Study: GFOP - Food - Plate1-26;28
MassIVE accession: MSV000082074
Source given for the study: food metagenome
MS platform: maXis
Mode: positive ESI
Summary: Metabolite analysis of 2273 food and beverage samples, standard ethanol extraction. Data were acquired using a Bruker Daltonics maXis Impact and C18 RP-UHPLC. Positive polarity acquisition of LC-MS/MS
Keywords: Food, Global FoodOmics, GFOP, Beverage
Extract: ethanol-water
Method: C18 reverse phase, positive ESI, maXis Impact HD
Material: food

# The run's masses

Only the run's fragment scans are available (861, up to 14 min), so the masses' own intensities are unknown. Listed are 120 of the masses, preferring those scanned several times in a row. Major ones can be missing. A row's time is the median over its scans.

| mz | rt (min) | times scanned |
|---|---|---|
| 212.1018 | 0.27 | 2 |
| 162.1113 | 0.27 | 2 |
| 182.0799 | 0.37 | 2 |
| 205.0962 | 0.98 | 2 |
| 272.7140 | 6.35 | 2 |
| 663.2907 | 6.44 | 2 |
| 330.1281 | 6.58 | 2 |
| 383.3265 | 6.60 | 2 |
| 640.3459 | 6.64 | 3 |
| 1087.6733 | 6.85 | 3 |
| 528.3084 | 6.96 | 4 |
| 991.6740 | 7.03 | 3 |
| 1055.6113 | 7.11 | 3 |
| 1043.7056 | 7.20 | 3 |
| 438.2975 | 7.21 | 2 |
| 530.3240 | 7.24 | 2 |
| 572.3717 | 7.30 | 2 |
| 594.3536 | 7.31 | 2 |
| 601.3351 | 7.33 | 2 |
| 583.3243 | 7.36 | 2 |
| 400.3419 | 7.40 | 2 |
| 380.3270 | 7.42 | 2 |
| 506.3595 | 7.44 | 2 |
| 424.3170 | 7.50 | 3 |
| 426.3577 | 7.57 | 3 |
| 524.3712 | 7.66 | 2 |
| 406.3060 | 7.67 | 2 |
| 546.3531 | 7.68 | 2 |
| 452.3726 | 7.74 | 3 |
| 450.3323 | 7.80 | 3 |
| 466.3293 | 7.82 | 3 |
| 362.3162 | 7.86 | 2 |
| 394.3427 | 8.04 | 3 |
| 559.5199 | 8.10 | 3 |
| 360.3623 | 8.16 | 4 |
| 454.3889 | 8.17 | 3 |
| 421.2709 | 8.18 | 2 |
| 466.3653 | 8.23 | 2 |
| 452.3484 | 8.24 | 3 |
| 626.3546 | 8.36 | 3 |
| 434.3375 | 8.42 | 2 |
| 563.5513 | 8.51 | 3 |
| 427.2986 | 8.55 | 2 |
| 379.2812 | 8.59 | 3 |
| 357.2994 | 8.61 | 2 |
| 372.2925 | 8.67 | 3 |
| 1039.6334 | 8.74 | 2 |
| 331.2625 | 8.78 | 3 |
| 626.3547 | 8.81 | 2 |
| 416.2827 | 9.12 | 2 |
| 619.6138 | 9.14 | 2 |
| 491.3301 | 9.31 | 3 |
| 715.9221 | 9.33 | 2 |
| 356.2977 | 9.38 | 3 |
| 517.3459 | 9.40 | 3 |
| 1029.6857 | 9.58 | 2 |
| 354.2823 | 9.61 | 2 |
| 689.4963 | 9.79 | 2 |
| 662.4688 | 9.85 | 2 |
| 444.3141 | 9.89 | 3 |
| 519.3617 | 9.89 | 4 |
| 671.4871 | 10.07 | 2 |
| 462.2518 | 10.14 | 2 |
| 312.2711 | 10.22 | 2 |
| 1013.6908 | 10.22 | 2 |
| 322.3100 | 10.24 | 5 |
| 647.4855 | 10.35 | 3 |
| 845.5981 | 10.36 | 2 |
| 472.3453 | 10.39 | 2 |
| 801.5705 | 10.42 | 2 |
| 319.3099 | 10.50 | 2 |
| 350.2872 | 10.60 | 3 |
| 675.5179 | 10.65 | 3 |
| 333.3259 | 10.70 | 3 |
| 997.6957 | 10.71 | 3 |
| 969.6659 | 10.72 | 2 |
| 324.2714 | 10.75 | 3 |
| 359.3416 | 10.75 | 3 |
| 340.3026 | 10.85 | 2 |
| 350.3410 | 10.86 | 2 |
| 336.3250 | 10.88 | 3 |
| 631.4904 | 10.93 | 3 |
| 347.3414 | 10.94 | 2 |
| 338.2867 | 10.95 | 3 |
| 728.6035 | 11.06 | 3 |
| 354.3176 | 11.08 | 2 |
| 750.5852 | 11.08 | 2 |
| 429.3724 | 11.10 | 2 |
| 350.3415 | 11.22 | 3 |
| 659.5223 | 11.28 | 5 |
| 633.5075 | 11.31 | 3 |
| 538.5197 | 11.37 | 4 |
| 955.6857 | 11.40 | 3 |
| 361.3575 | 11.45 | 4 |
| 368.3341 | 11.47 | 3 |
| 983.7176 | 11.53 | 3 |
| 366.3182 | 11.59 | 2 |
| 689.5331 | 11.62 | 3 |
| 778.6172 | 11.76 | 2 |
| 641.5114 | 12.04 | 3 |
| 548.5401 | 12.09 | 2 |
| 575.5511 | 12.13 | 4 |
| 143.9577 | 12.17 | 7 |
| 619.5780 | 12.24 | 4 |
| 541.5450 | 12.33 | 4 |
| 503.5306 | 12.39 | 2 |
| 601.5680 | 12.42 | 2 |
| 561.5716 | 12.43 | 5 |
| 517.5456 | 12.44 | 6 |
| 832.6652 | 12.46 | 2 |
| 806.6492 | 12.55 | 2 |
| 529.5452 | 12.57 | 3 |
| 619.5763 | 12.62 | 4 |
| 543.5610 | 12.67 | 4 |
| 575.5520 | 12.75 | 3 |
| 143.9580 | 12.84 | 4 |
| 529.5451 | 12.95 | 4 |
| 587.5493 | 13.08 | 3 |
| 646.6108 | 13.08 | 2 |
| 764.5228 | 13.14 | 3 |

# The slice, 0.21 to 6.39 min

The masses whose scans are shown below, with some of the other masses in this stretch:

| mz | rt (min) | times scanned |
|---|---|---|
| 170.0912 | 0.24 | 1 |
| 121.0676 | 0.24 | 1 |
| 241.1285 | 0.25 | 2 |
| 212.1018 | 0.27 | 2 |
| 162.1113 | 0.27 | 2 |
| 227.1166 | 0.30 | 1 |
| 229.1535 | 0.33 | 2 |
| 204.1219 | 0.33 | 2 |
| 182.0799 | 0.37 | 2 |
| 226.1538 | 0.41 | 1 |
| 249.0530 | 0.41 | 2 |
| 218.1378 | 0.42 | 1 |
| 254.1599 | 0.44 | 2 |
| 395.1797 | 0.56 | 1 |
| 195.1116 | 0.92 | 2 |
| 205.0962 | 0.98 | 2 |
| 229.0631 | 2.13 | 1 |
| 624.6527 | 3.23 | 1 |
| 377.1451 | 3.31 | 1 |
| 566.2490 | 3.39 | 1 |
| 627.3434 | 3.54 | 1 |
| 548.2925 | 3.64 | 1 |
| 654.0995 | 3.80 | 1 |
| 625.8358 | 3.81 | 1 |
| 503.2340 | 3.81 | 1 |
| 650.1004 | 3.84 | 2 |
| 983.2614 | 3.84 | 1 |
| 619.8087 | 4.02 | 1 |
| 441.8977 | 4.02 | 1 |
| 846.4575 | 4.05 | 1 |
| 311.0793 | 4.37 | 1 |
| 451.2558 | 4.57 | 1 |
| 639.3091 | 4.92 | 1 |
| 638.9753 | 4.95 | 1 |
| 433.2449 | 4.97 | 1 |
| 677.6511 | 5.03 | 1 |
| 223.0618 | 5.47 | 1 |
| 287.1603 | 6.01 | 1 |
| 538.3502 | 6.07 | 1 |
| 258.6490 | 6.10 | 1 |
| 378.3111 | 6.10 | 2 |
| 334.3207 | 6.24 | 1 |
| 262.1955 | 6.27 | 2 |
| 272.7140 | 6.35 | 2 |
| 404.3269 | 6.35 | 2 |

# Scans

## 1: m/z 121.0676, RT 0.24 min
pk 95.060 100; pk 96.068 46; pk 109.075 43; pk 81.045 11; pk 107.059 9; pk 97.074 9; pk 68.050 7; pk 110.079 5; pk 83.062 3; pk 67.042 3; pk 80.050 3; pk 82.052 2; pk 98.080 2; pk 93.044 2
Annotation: No confident formula. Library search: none.

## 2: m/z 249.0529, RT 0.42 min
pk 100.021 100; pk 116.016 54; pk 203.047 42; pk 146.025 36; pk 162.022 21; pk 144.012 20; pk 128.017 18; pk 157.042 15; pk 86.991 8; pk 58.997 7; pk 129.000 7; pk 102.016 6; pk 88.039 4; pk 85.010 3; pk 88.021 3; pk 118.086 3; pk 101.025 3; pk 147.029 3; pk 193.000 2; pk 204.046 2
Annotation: C8H13N2O5S+; most likely C8H12N2O5S as [M+H]+. No structure assigned. Confidence 0.98. Class: Carboxylic acids and derivatives.
Peak assignments: 88.039 C3H6NO2+ (C5H7NO3S lost); 100.021 C4H6NS+ (C4H7NO5 lost); 116.016 C4H6NOS+ (C4H7NO4 lost); 128.017 C5H6NOS+ (C3H7NO4 lost); 129.000 C5H5O2S+ (C3H8N2O3 lost); 157.042 C6H9N2OS+ (C2H4O4 lost); 162.022 C5H8NO3S+ (C3H5NO2 lost); 203.047 C7H11N2O3S+ (CH2O2 lost)
Chance of each structure for C8H12N2O5S [M+H]+: CC1(C(=O)O)NC(C(=O)NCC(=O)O)CS1 (in silico) (0.17); O=C(O)CNC(=O)C1CSCC(C(=O)O)N1 (in silico) (0.03); other (0.80)

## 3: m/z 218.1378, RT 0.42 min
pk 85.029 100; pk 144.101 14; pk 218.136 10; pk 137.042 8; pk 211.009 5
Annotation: The ion is C10H20NO4+. Confidence 0.92.
Peak assignments: 85.029 C4H5O2+ (C6H15NO2 lost); 144.101 C7H14NO2+ (C3H6O2 lost); 218.136 C10H20NO4+ precursor

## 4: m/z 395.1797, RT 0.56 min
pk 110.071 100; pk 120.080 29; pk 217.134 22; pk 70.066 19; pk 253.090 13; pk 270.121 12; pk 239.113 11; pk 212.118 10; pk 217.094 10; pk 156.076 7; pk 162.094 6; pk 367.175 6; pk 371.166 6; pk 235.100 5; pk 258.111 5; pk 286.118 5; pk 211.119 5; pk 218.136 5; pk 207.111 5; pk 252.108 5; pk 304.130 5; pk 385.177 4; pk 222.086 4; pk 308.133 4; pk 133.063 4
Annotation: Small ions: 120.080 C8H10N+, 110.071 C5H8N3+. Commonly read as 120.080 (phenylalanine immonium), 110.071 (histidine immonium), though other structures fit. No confident formula. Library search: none.

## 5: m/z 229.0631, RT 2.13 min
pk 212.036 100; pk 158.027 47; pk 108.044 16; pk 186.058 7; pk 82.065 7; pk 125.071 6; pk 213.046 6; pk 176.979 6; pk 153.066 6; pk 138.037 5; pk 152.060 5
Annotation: C9H13N2O3S+; most likely C9H12N2O3S as [M+H]+. No structure assigned. Confidence 0.92.
Peak assignments: 82.065 C5H8N+ (C4H5NO3S lost); 108.044 C6H6NO+ (C3H7NO2S lost); 138.037 C7H8NS+ (C2H5NO3 lost); 158.027 C6H8NO2S+ (C3H5NO lost); 186.058 C8H12NO2S+ (HNCO lost); 212.036 C9H10NO3S+ (NH3 lost)

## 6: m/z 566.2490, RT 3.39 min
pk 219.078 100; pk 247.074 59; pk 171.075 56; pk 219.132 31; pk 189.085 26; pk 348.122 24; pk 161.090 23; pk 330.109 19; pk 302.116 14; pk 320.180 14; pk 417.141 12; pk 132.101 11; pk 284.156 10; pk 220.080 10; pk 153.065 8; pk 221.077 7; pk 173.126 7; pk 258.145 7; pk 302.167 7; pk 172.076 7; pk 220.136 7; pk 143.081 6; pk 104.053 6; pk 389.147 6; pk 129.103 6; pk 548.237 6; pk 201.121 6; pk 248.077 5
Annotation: C22H40N5O10S+; most likely C22H39N5O10S as [M+H]+. No structure assigned. Confidence 0.99. Class: Carboxylic acids and derivatives.
Peak assignments: 104.053 C4H10NS+; 132.101 C6H14NO2+; 143.081 C6H11N2O2+; 153.065 C7H9N2O2+; 171.075 C7H11N2O3+; 189.085 C7H13N2O4+; 219.132 C9H19N2O4+; 302.167 C17H24N3S+; 320.180 C13H26N3O6+; 330.109 C13H20N3O5S+; 417.141 C16H25N4O7S+ (C6H15NO3 lost); 548.237 C22H38N5O9S+ (H2O lost)

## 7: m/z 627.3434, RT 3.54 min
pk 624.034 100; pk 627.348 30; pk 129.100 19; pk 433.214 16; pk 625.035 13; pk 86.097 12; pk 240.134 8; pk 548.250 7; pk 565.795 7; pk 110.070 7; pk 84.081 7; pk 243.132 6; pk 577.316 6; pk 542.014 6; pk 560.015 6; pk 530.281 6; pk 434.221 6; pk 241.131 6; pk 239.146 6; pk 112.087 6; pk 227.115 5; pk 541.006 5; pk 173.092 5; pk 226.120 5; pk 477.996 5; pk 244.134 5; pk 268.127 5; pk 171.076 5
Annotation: Small ions: 110.070 C5H8N3+, 86.097 C5H12N+. No confident formula. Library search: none.

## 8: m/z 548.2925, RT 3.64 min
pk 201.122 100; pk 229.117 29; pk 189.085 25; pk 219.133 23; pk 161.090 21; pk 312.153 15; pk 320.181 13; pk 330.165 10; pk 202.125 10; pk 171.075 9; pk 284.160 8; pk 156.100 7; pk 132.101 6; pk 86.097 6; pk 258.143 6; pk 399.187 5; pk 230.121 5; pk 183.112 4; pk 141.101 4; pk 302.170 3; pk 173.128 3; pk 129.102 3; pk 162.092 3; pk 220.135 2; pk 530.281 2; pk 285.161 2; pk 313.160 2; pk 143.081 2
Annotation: C23H42N5O10+; most likely C23H41N5O10 as [M+H]+. No structure assigned. Confidence 0.99.
Peak assignments: 86.097 C5H12N+; 132.101 C6H14NO2+; 161.090 C6H13N2O3+; 171.075 C7H11N2O3+; 189.085 C7H13N2O4+; 201.122 C9H17N2O3+; 219.133 C9H19N2O4+; 229.117 C10H17N2O4+; 258.143 C11H20N3O4+; 284.160 C13H22N3O4+; 312.153 C14H22N3O5+

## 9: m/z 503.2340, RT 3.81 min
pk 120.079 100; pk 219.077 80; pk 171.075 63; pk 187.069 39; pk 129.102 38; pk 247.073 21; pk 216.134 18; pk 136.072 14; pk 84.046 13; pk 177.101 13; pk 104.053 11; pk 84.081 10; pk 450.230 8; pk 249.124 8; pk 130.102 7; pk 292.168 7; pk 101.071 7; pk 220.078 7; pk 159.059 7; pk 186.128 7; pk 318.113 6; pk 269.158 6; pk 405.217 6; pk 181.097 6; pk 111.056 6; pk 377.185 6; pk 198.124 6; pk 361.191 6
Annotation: Small ions: 171.075 C7H11N2O3+, 129.102 C6H13N2O+, 101.071 C4H9N2O+, 84.081 C5H10N+. No confident formula. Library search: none.

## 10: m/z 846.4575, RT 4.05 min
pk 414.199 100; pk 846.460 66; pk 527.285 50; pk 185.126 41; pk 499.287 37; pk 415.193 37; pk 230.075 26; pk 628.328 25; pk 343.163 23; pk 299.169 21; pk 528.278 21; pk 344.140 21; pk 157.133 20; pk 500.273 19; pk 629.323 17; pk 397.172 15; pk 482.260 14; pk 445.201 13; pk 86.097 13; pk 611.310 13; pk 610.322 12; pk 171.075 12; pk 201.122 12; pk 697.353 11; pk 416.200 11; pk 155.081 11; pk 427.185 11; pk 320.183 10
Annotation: Small ions: 171.075 C7H11N2O3+, 157.133 C8H17N2O+, 86.097 C5H12N+. No confident formula. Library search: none.

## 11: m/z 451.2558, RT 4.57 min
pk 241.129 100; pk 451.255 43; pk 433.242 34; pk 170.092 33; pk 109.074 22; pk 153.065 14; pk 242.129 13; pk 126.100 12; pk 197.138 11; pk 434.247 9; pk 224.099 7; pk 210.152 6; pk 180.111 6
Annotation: C22H35N4O6+; most likely C22H34N4O6 as [M+H]+. No structure assigned. Confidence 0.82.
Peak assignments: 153.065 C7H9N2O2+; 170.092 C7H12N3O2+; 180.111 C9H14N3O+; 197.138 C9H17N4O+; 241.129 C10H17N4O3+; 242.129 C16H18O2+•; 433.242 C22H33N4O5+ (H2O lost); 451.255 C22H35N4O6+ precursor

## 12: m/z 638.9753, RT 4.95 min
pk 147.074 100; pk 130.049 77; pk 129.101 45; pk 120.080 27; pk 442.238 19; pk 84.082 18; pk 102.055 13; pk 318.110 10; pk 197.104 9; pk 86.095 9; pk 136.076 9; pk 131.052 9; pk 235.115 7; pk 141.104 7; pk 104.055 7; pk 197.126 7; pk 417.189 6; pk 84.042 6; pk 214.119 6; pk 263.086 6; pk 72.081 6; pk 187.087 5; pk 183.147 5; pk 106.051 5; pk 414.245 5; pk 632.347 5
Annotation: Small ions: 130.049 C5H8NO3+, 120.080 C8H10N+, 72.081 C4H10N+. Commonly read as 120.080 (phenylalanine immonium), though other structures fit. No confident formula. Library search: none.

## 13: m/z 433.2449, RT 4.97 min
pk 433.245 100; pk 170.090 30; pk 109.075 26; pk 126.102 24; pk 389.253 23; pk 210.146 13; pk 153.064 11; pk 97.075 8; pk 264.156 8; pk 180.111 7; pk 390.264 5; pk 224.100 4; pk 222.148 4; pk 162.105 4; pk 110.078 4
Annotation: Neutral losses: CO2 to 389.253. Small ions: 109.075 C6H9N2+, 97.075 C5H9N2+. No confident formula. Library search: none.

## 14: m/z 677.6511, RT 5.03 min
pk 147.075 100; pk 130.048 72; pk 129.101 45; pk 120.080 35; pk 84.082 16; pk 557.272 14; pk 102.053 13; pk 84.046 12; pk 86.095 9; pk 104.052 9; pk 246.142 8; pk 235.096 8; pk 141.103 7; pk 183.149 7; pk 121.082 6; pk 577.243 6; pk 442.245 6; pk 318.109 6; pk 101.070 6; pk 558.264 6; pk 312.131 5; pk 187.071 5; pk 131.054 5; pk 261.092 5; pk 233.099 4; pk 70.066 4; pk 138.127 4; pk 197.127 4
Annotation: Small ions: 147.075 C5H11N2O3+, 130.048 C5H8NO3+, 120.080 C8H10N+, 101.070 C4H9N2O+, 86.095 C5H12N+. Commonly read as 120.080 (phenylalanine immonium), though other structures fit. No confident formula. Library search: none.

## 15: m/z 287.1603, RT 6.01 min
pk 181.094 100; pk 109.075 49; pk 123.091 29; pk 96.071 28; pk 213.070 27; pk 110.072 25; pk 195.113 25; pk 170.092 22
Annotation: Formula candidates: C13H23N2O5+ 0.59. Top candidate: [M+H]+ of C13H22N2O5. Under C13H23N2O5+: assigned product ions: 195.113 C10H15N2O2+, 123.091 C7H11N2+, 109.075 C6H9N2+. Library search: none.

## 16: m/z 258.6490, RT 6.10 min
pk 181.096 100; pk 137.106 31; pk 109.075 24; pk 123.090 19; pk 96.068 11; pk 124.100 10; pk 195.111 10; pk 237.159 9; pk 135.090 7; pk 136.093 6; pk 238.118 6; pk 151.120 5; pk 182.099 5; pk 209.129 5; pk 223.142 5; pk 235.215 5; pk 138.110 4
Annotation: No confident formula. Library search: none.

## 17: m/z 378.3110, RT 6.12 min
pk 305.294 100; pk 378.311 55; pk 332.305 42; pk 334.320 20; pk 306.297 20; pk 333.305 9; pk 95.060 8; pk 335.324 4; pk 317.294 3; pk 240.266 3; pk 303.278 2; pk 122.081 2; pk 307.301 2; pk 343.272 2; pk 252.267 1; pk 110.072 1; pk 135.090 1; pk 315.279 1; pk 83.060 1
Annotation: C22H40N3O2+; most likely C22H39N3O2 as [M+H]+. No structure assigned. Confidence 0.97. Class: Carboxylic acids and derivatives.
Peak assignments: 95.060 C5H7N2+; 305.294 C20H37N2+ (C2H3NO2 lost); 332.305 C21H38N3+ (CH2O2 lost); 334.320 C21H40N3+ (CO2 lost); 378.311 C22H40N3O2+ precursor
Chance of each structure for C22H39N3O2 [M+H]+: CCCCCCCCCCCCCCCC1NC(C(=O)O)Cc2[nH]cnc21 (in silico) (0.19); other (0.81)

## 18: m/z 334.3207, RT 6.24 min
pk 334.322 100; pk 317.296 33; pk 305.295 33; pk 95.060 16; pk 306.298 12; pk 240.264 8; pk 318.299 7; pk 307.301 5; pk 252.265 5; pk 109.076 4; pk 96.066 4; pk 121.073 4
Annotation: Small ions: 109.076 C6H9N2+, 95.060 C5H7N2+. No confident formula. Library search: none.

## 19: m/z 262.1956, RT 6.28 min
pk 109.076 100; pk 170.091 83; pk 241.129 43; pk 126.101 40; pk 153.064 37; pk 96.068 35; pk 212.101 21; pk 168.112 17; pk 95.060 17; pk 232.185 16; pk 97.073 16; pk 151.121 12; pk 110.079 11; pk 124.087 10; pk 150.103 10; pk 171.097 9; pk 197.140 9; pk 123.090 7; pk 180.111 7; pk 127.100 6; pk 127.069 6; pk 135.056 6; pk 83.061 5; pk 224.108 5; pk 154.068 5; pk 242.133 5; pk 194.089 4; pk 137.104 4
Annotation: Neutral losses: CH2O to 232.185. No confident formula. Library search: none.

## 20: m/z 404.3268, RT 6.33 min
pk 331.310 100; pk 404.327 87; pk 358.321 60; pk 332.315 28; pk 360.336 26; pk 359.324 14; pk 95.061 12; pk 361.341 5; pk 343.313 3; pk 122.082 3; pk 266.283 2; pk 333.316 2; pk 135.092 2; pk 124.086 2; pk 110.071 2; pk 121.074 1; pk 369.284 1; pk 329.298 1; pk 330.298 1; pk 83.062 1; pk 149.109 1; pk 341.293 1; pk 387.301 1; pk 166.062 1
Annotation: C24H42N3O2+; most likely C24H41N3O2 as [M+H]+. No structure assigned. Confidence 0.97. Class: Carboxylic acids and derivatives.
Peak assignments: 95.061 C5H7N2+; 331.310 C22H39N2+ (C2H3NO2 lost); 358.321 C23H40N3+ (CH2O2 lost); 360.336 C23H42N3+ (CO2 lost); 404.327 C24H42N3O2+ precursor
Chance of each structure for C24H41N3O2 [M+H]+: CCCCCCCCC=CCCCCCCCC1NC(C(=O)O)Cc2[nH]cnc21 (in silico) (0.20); other (0.80)

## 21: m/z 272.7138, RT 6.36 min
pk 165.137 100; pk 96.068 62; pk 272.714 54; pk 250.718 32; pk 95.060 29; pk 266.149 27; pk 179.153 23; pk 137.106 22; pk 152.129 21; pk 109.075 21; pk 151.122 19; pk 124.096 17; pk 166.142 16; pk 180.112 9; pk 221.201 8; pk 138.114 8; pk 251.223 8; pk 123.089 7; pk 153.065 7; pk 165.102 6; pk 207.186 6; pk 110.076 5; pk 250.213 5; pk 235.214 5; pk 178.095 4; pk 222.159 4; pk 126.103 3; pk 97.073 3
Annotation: No confident formula. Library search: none.

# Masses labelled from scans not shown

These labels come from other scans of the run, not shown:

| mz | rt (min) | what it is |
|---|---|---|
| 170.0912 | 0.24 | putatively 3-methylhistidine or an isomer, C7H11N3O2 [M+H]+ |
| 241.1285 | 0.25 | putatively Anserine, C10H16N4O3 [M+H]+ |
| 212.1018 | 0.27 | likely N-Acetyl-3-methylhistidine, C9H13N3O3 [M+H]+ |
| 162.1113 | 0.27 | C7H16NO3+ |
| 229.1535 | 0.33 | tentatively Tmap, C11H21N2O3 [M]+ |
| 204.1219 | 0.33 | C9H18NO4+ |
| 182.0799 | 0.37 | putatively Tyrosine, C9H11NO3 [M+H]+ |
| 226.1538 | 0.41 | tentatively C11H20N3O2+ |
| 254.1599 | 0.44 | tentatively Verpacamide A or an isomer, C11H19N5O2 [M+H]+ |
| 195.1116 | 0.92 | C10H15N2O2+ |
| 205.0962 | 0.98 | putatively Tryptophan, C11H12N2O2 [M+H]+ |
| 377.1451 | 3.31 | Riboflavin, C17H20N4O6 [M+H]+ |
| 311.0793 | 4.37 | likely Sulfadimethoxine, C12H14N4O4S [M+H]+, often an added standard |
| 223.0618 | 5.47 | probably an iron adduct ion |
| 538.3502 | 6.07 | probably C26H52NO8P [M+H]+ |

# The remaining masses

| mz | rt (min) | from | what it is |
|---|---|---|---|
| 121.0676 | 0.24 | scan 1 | unknown |
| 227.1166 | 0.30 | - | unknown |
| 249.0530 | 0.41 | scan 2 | probably C8H12N2O5S [M+H]+ |
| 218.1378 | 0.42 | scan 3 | C10H20NO4+ |
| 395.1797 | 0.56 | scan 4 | unknown |
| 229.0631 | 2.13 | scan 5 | probably C9H12N2O3S [M+H]+ |
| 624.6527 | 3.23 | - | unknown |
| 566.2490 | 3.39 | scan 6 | probably C22H39N5O10S [M+H]+ |
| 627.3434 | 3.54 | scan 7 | unknown |
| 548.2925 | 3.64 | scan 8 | probably C23H41N5O10 [M+H]+ |
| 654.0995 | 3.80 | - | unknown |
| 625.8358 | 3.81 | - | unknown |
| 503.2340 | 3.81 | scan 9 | unknown |
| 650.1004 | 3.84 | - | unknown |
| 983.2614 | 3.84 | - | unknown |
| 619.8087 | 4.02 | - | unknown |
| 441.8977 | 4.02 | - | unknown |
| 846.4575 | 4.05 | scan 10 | unknown |
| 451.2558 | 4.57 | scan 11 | probably C22H34N4O6 [M+H]+ |
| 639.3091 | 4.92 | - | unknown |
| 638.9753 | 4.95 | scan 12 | unknown |
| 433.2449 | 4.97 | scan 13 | unknown |
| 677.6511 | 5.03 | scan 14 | unknown |
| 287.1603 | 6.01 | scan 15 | unknown |
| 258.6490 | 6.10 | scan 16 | unknown |
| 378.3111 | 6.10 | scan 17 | probably C22H39N3O2 [M+H]+ |
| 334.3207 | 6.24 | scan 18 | unknown |
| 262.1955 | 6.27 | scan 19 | unknown |
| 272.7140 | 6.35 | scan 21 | unknown |
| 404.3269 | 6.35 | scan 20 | probably C24H41N3O2 [M+H]+ |